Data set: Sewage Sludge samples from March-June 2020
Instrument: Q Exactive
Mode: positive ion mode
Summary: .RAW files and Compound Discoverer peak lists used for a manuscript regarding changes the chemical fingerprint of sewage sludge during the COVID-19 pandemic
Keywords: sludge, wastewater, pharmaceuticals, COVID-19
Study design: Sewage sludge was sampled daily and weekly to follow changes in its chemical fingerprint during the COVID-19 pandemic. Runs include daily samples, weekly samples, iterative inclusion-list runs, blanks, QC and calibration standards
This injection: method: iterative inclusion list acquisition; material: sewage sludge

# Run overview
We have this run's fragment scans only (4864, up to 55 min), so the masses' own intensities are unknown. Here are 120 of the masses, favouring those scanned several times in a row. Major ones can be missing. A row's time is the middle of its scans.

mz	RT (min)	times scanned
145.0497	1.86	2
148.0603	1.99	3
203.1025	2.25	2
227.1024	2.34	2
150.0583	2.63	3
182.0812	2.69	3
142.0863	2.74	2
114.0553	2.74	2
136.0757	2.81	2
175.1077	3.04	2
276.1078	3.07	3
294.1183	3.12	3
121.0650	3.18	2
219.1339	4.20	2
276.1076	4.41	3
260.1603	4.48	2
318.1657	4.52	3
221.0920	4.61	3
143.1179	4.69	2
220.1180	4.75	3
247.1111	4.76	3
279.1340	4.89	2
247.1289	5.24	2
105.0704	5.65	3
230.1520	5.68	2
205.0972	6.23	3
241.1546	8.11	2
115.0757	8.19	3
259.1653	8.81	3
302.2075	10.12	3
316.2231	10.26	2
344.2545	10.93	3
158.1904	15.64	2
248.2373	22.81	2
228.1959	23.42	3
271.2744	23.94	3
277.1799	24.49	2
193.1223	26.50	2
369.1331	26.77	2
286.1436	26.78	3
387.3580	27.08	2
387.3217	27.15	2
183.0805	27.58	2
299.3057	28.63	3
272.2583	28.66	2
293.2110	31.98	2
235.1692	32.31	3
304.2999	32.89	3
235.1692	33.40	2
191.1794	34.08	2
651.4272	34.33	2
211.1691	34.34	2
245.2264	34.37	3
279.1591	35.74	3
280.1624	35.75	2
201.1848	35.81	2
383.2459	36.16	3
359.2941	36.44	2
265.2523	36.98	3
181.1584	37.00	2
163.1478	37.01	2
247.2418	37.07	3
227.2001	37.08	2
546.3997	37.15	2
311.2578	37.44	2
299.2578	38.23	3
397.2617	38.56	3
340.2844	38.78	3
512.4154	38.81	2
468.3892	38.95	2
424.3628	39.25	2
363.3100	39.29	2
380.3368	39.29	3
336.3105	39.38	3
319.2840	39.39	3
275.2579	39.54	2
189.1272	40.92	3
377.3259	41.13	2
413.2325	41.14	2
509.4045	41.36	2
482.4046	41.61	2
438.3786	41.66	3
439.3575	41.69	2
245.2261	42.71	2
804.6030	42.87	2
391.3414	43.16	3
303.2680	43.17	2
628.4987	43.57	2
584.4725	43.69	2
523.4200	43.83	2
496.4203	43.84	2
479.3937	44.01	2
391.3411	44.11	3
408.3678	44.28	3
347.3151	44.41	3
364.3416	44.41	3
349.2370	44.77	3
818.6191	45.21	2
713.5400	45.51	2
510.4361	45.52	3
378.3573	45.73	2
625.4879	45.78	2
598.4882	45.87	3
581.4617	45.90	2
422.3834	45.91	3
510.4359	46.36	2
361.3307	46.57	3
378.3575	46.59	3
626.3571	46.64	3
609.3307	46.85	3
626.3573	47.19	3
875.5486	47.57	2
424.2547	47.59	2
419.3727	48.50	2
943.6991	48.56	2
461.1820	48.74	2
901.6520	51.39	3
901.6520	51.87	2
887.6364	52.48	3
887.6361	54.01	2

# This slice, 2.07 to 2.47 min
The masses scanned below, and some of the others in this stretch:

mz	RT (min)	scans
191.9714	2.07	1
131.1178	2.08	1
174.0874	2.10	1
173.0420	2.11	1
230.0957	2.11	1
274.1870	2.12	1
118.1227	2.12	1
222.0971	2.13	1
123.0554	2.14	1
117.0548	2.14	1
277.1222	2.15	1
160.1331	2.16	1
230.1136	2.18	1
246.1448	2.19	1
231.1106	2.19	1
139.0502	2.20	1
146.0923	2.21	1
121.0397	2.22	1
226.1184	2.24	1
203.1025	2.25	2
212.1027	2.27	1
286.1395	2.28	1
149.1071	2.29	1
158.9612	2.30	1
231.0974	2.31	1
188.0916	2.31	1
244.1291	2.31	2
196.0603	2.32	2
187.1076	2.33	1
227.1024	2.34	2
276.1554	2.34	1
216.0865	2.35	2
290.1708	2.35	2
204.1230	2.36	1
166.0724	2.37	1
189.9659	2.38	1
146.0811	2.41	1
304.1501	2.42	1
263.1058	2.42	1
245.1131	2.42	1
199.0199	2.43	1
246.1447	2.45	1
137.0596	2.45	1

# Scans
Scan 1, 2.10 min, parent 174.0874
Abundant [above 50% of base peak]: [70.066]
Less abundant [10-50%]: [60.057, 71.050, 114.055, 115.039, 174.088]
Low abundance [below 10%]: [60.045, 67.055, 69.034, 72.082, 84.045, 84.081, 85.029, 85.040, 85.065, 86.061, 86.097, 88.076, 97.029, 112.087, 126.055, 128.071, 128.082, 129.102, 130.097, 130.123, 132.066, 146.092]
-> Tentatively 2-oxoarginine, N=C(N)NCCCC(=O)C(=O)O (C6H11N3O3, [M+H]+). Estimated probability 0.67. Class: Carboxylic acids and derivatives.
Peaks:
60.045 C2H6NO+
70.066 C4H8N+
71.050 C4H7O+
72.082 C4H10N+
84.081 C5H10N+ (loss of CH2N2O3)
85.029 C4H5O2+ (loss of C2H7N3O)
88.076 C4H10NO+ (loss of C2H2N2O2)
97.029 C5H5O2+ (loss of CH7N3O)
112.087 C5H10N3+ (loss of CH2O3)
114.055 C5H8NO2+ (loss of CH4N2O)
115.039 C5H7O3+ (loss of CH5N3)
130.097 C5H12N3O+ (loss of CO2)
174.088 C6H12N3O3+ precursor
Structure candidates for C6H11N3O3 [M+H]+, most likely first:
2-oxoarginine, N=C(N)NCCCC(=O)C(=O)O, p=0.67
not listed, p=0.33

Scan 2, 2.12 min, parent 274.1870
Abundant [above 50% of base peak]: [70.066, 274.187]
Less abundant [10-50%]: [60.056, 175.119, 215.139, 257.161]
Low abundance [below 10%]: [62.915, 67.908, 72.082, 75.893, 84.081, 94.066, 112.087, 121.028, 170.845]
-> Likely formula C11H23N5O3 ([M+H]+, ion C11H24N5O3+). Estimated probability 0.97. Class: Carboxylic acids and derivatives.
Peaks:
70.066 C4H8N+
72.082 C4H10N+
84.081 C5H10N+
112.087 C5H10N3+
121.028 C7H5O2+
175.119 C6H15N4O2+ (loss of C5H9NO)
215.139 C10H19N2O3+ (loss of CH5N3)
274.187 C11H24N5O3+ precursor
Structure candidates for C11H23N5O3 [M+H]+, most likely first:
Arg-Val, CC(C)C(NC(=O)C(N)CCCNC(=N)N)C(=O)O, p=0.20
not listed, p=0.80

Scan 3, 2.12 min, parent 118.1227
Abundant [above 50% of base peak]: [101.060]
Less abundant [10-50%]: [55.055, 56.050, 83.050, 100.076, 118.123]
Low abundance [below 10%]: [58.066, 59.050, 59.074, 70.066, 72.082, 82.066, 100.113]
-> Likely formula C6H15NO ([M+H]+, ion C6H16NO+). Much of the strong signal is not assigned to this ion.

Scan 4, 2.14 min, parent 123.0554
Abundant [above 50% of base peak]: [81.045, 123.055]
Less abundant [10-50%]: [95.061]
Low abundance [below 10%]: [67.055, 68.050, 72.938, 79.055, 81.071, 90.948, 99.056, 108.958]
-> Likely imidazole propionate, O=C(O)CCc1c[nH]cn1 (C6H8N2O2, [M+H-H2O]+). Estimated probability 0.81. Class: Azoles.
Peaks:
81.045 C4H5N2+ (loss of C2H2O)
95.061 C5H7N2+ (loss of CO)
123.055 C6H7N2O+ precursor
Structure candidates for C6H8N2O2 [M+H-H2O]+, most likely first:
imidazole propionate, O=C(O)CCc1c[nH]cn1, p=0.81
not listed, p=0.19

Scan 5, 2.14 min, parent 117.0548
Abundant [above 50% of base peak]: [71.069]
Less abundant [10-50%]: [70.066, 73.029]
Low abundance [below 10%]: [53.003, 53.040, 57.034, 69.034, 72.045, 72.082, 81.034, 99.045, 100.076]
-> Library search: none. No confident formula. Small ions: 99.045 C5H7O2+, 73.029 C3H5O2+.

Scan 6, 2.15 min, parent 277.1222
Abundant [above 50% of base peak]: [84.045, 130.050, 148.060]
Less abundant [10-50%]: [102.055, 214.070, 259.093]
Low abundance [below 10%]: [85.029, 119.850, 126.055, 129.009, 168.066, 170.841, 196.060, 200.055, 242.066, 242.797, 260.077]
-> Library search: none. No confident formula. Small ions: 130.050 C5H8NO3+, 126.055 C6H8NO2+, 102.055 C4H8NO2+, 84.045 C4H6NO+.

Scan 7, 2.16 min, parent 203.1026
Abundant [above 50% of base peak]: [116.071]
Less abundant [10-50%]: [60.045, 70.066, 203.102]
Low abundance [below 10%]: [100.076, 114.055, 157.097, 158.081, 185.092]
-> [M+H]+ of C8H14N2O4; probably Ser-Pro, NC(CO)C(=O)N1CCCC1C(=O)O or a near isomer. Estimated probability 0.71. Class: Carboxylic acids and derivatives.
Peaks:
60.045 C2H6NO+
70.066 C4H8N+
100.076 C5H10NO+
116.071 C5H10NO2+ (loss of C3H5NO2)
185.092 C8H13N2O3+ (loss of H2O)
203.102 C8H15N2O4+ precursor

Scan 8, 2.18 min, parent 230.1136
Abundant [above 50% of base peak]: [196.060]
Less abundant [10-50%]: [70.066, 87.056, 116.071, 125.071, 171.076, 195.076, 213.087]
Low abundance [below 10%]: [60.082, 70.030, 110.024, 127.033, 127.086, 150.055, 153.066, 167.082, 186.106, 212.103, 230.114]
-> Composition C9H16N3O4+; not identified further. Estimated probability 1.00. Class: Carboxylic acids and derivatives.
Peaks:
70.066 C4H8N+
87.056 C3H7N2O+
116.071 C5H10NO2+
125.071 C6H9N2O+
171.076 C7H11N2O3+ (loss of C2H5NO)
195.076 C9H11N2O3+ (loss of H2O + NH3)
212.103 C9H14N3O3+ (loss of H2O)
213.087 C9H13N2O4+ (loss of NH3)
230.114 C9H16N3O4+ precursor

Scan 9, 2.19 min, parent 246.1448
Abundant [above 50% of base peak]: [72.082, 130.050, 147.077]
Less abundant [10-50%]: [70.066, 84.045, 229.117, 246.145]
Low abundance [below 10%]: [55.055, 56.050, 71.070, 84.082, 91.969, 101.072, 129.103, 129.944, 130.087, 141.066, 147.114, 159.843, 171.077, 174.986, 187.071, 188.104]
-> Tentatively H-Val-Gln-OH, CC(C)C(N)C(=O)NC(CCC(N)=O)C(=O)O or a related isomer (C10H19N3O4, [M+H]+). Estimated probability 0.64.
Peaks:
55.055 C4H7+
70.066 C4H8N+
72.082 C4H10N+
84.045 C4H6NO+
84.082 C5H10N+
129.103 C6H13N2O+
130.050 C5H8NO3+
147.077 C5H11N2O3+ (loss of C5H9NO)
171.077 C7H11N2O3+ (loss of C3H9NO)
246.145 C10H20N3O4+ precursor

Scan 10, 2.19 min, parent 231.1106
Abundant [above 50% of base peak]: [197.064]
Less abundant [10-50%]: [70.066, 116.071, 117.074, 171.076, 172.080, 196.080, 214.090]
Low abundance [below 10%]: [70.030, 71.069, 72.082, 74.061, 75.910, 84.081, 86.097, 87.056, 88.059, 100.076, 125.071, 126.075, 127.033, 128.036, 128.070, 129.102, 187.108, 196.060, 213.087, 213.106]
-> Tentative composition C11H16N2NaO2+. This ion alone may not settle the call. Much of the strong signal is not assigned to this ion.

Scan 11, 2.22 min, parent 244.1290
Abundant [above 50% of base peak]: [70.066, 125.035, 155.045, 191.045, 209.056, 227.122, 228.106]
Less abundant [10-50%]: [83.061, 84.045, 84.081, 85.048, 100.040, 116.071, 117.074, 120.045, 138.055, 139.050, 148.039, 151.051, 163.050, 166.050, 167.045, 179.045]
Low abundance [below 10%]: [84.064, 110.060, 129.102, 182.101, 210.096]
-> Composition C10H18N3O4+; not identified further. This ion alone may not settle the call. Estimated probability 0.95.
Peaks:
70.066 C4H8N+
83.061 C4H7N2+
84.045 C4H6NO+
84.081 C5H10N+
100.040 C4H6NO2+
110.060 C6H8NO+
116.071 C5H10NO2+
120.045 C7H6NO+
125.035 C5H5N2O2+
129.102 C6H13N2O+
138.055 C7H8NO2+
139.050 C6H7N2O2+
148.039 C8H6NO2+
151.051 C7H7N2O2+
155.045 C6H7N2O3+ (loss of C4H11NO)
166.050 C8H8NO3+
167.045 C7H7N2O3+

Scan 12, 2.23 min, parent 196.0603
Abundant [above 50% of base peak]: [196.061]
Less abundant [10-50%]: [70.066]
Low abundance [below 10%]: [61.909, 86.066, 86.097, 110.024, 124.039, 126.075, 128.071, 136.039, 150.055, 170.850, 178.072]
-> Composition C9H10NO4+; not identified further. Possibly formed in the source.

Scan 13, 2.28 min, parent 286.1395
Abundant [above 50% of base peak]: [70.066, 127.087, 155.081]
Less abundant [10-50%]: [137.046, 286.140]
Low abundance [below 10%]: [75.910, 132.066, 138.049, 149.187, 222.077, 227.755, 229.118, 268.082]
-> [M+H]+ of C12H19N3O5; probably Glycyl-prolyl-hydroxyproline, NCC(=O)N1CCCC1C(=O)N1CC(O)CC1C(=O)O or a near isomer. Estimated probability 0.77. Class: Carboxylic acids and derivatives.
Peaks:
70.066 C4H8N+
127.087 C6H11N2O+
132.066 C5H10NO3+
137.046 C4H9O5+
155.081 C7H11N2O2+
222.077 C11H12NO4+
229.118 C10H17N2O4+ (loss of C2H3NO)
286.140 C12H20N3O5+ precursor

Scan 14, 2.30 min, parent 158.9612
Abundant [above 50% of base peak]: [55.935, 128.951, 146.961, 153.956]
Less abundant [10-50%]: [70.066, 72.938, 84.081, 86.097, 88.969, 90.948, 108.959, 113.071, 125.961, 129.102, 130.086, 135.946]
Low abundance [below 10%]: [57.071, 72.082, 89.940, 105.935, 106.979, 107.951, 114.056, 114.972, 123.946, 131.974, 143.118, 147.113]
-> Reads as inorganic or metal-containing ion. Estimated probability 0.80.

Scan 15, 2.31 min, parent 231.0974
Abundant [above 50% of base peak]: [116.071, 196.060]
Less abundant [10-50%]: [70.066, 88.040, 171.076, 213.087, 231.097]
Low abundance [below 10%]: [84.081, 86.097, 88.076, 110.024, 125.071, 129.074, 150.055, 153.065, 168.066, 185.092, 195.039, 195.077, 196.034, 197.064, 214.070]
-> [M+H]+ of C9H14N2O5; probably Aspartyl-proline, NC(CC(=O)O)C(=O)N1CCCC1C(=O)O or a near isomer. Estimated probability 0.71. Class: Carboxylic acids and derivatives.
Peaks:
70.066 C4H8N+
88.040 C3H6NO2+
116.071 C5H10NO2+
125.071 C6H9N2O+
171.076 C7H11N2O3+ (loss of C2H4O2)
195.077 C9H11N2O3+ (loss of 2 H2O)
196.060 C9H10NO4+ (loss of H2O + NH3)
231.097 C9H15N2O5+ precursor

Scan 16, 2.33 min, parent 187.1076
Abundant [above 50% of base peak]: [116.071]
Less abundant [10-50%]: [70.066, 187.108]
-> [M+H]+ of C8H14N2O3; probably Alanyl-proline, CC(N)C(=O)N1CCCC1C(=O)O or a near isomer. Estimated probability 0.74.
Peaks:
70.066 C4H8N+
116.071 C5H10NO2+ (loss of C3H5NO)
187.108 C8H15N2O3+ precursor

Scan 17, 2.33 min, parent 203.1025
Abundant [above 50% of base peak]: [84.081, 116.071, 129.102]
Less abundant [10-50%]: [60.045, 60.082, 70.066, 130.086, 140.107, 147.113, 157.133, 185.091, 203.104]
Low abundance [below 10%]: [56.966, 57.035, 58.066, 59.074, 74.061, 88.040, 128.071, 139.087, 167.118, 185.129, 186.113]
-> Likely formula C8H14N2O4 ([M+H]+, ion C8H15N2O4+). Estimated probability 0.81. Class: Carboxylic acids and derivatives.
Peaks:
57.035 C3H5O+
58.066 C3H8N+
60.045 C2H6NO+
60.082 C3H10N+
70.066 C4H8N+
84.081 C5H10N+
88.040 C3H6NO2+
116.071 C5H10NO2+ (loss of C3H5NO2)
128.071 C6H10NO2+ (loss of C2H5NO2)
129.102 C6H13N2O+ (loss of C2H2O3)
130.086 C6H12NO2+ (loss of C2H3NO2)
139.087 C7H11N2O+ (loss of CH2O2 + H2O)
147.113 C6H15N2O2+ (loss of C2O2)
203.104 C8H15N2O4+ precursor
Structure candidates for C8H14N2O4 [M+H]+, most likely first:
Ser-Pro, NC(CO)C(=O)N1CCCC1C(=O)O, p=0.49
not listed, p=0.51

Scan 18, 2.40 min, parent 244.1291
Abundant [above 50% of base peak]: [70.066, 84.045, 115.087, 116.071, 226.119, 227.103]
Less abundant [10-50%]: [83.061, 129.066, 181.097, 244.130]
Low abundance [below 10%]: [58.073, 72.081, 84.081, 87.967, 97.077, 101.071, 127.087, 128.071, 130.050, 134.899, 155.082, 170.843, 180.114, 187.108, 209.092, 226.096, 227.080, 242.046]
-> Tentatively glutaminylproline, NC(=O)CCC(N)C(=O)N1CCCC1C(=O)O or a related isomer (C10H17N3O4, [M+H]+). Estimated probability 0.60. Class: Carboxylic acids and derivatives.
Peaks:
70.066 C4H8N+
83.061 C4H7N2+
84.045 C4H6NO+
115.087 C5H11N2O+
116.071 C5H10NO2+
127.087 C6H11N2O+
128.071 C6H10NO2+
129.066 C5H9N2O2+
155.082 C7H11N2O2+ (loss of C3H7NO2)
181.097 C9H13N2O2+ (loss of CH5NO2)
187.108 C8H15N2O3+ (loss of C2H3NO)
209.092 C10H13N2O3+ (loss of H2O + NH3)
226.119 C10H16N3O3+ (loss of H2O)
227.103 C10H15N2O4+ (loss of NH3)
244.130 C10H18N3O4+ precursor

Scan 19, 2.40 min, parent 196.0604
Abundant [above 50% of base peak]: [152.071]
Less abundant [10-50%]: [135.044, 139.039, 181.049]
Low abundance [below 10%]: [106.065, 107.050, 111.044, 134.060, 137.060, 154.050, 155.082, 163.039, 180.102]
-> Composition C9H10NO4+; not identified further. Estimated probability 0.96.
Peaks:
107.050 C7H7O+ (loss of C2H3NO3)
111.044 C6H7O2+ (loss of C3H3NO2)
135.044 C8H7O2+ (loss of CH3NO2)
139.039 C7H7O3+ (loss of C2H3NO)
152.071 C8H10NO2+ (loss of CO2)
Structure candidates for C9H11NO5 [M+H-H2O]+, most likely first:
3-(3,4-dihydroxyphenyl)-2-(hydroxyamino)propanoic acid, O=C(O)C(Cc1ccc(O)c(O)c1)NO (in silico), p=0.10
droxidopa, NC(C(=O)O)C(O)c1ccc(O)c(O)c1, p=0.08
not listed, p=0.82

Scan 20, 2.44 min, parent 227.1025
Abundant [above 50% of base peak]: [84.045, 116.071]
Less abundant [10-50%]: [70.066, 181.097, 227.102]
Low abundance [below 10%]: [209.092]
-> Level 2: PyroGlu-Pro | C10H14N2O4 | [M+H]+ | O=C1CCC(C(=O)N2CCCC2C(=O)O)N1. (Carboxylic acids and derivatives).
Peaks:
70.066 C4H8N+ pyrrolinium (proline/pyrrolidine immonium)
84.045 C4H6NO+ (*C1CCC(=O)N1)
116.071 C5H10NO2+
181.097 C9H13N2O2+ (loss of CH2O2)
209.092 C10H13N2O3+ (loss of H2O)
227.102 C10H15N2O4+ precursor

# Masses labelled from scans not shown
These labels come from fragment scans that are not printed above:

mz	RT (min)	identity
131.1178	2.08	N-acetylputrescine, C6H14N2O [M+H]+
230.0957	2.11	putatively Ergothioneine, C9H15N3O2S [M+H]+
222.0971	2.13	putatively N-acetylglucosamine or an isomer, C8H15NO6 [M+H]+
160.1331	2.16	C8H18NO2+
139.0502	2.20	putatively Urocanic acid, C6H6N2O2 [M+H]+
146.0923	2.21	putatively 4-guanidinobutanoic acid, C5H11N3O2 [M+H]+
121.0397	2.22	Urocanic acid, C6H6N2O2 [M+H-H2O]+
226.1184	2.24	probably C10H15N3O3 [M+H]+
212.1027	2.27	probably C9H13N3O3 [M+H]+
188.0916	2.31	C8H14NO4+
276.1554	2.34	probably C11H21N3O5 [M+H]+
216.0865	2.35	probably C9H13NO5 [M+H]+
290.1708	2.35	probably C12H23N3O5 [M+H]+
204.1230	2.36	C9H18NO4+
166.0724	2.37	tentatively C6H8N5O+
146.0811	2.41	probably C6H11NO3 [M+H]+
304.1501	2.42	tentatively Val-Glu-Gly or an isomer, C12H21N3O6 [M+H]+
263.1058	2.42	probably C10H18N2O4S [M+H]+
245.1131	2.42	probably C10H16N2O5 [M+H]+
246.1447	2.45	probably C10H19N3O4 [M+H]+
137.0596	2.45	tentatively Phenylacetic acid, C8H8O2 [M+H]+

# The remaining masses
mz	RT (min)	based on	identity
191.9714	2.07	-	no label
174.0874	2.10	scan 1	tentatively 2-oxoarginine, C6H11N3O3 [M+H]+
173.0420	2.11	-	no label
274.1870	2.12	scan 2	probably C11H23N5O3 [M+H]+
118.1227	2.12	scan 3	probably C6H15NO [M+H]+ (the spectrum may be mixed)
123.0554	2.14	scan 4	likely imidazole propionate, C6H8N2O2 [M+H-H2O]+
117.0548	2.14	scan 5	no label
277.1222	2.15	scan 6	no label
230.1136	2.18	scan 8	C9H16N3O4+
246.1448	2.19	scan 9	tentatively H-Val-Gln-OH or an isomer, C10H19N3O4 [M+H]+
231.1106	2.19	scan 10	tentatively C11H16N2NaO2+ (the spectrum may be mixed)
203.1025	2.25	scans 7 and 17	likely Ser-Pro or an isomer, C8H14N2O4 [M+H]+
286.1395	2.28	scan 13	likely Glycyl-prolyl-hydroxyproline or an isomer, C12H19N3O5 [M+H]+
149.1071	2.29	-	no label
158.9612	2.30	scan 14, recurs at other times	probably an inorganic or metal-containing ion (perhaps background, or a peak's tail)
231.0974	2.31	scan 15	likely Aspartyl-proline or an isomer, C9H14N2O5 [M+H]+
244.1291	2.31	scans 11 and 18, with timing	tentatively glutaminylproline or an isomer, C10H17N3O4 [M+H]+, though it may just be [M+NH4]+ of the molecule that gives 227.1024 (putatively PyroGlu-Pro)
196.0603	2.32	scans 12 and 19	probably C9H10NO4+
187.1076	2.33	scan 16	likely Alanyl-proline or an isomer, C8H14N2O3 [M+H]+
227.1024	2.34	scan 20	putatively PyroGlu-Pro, C10H14N2O4 [M+H]+
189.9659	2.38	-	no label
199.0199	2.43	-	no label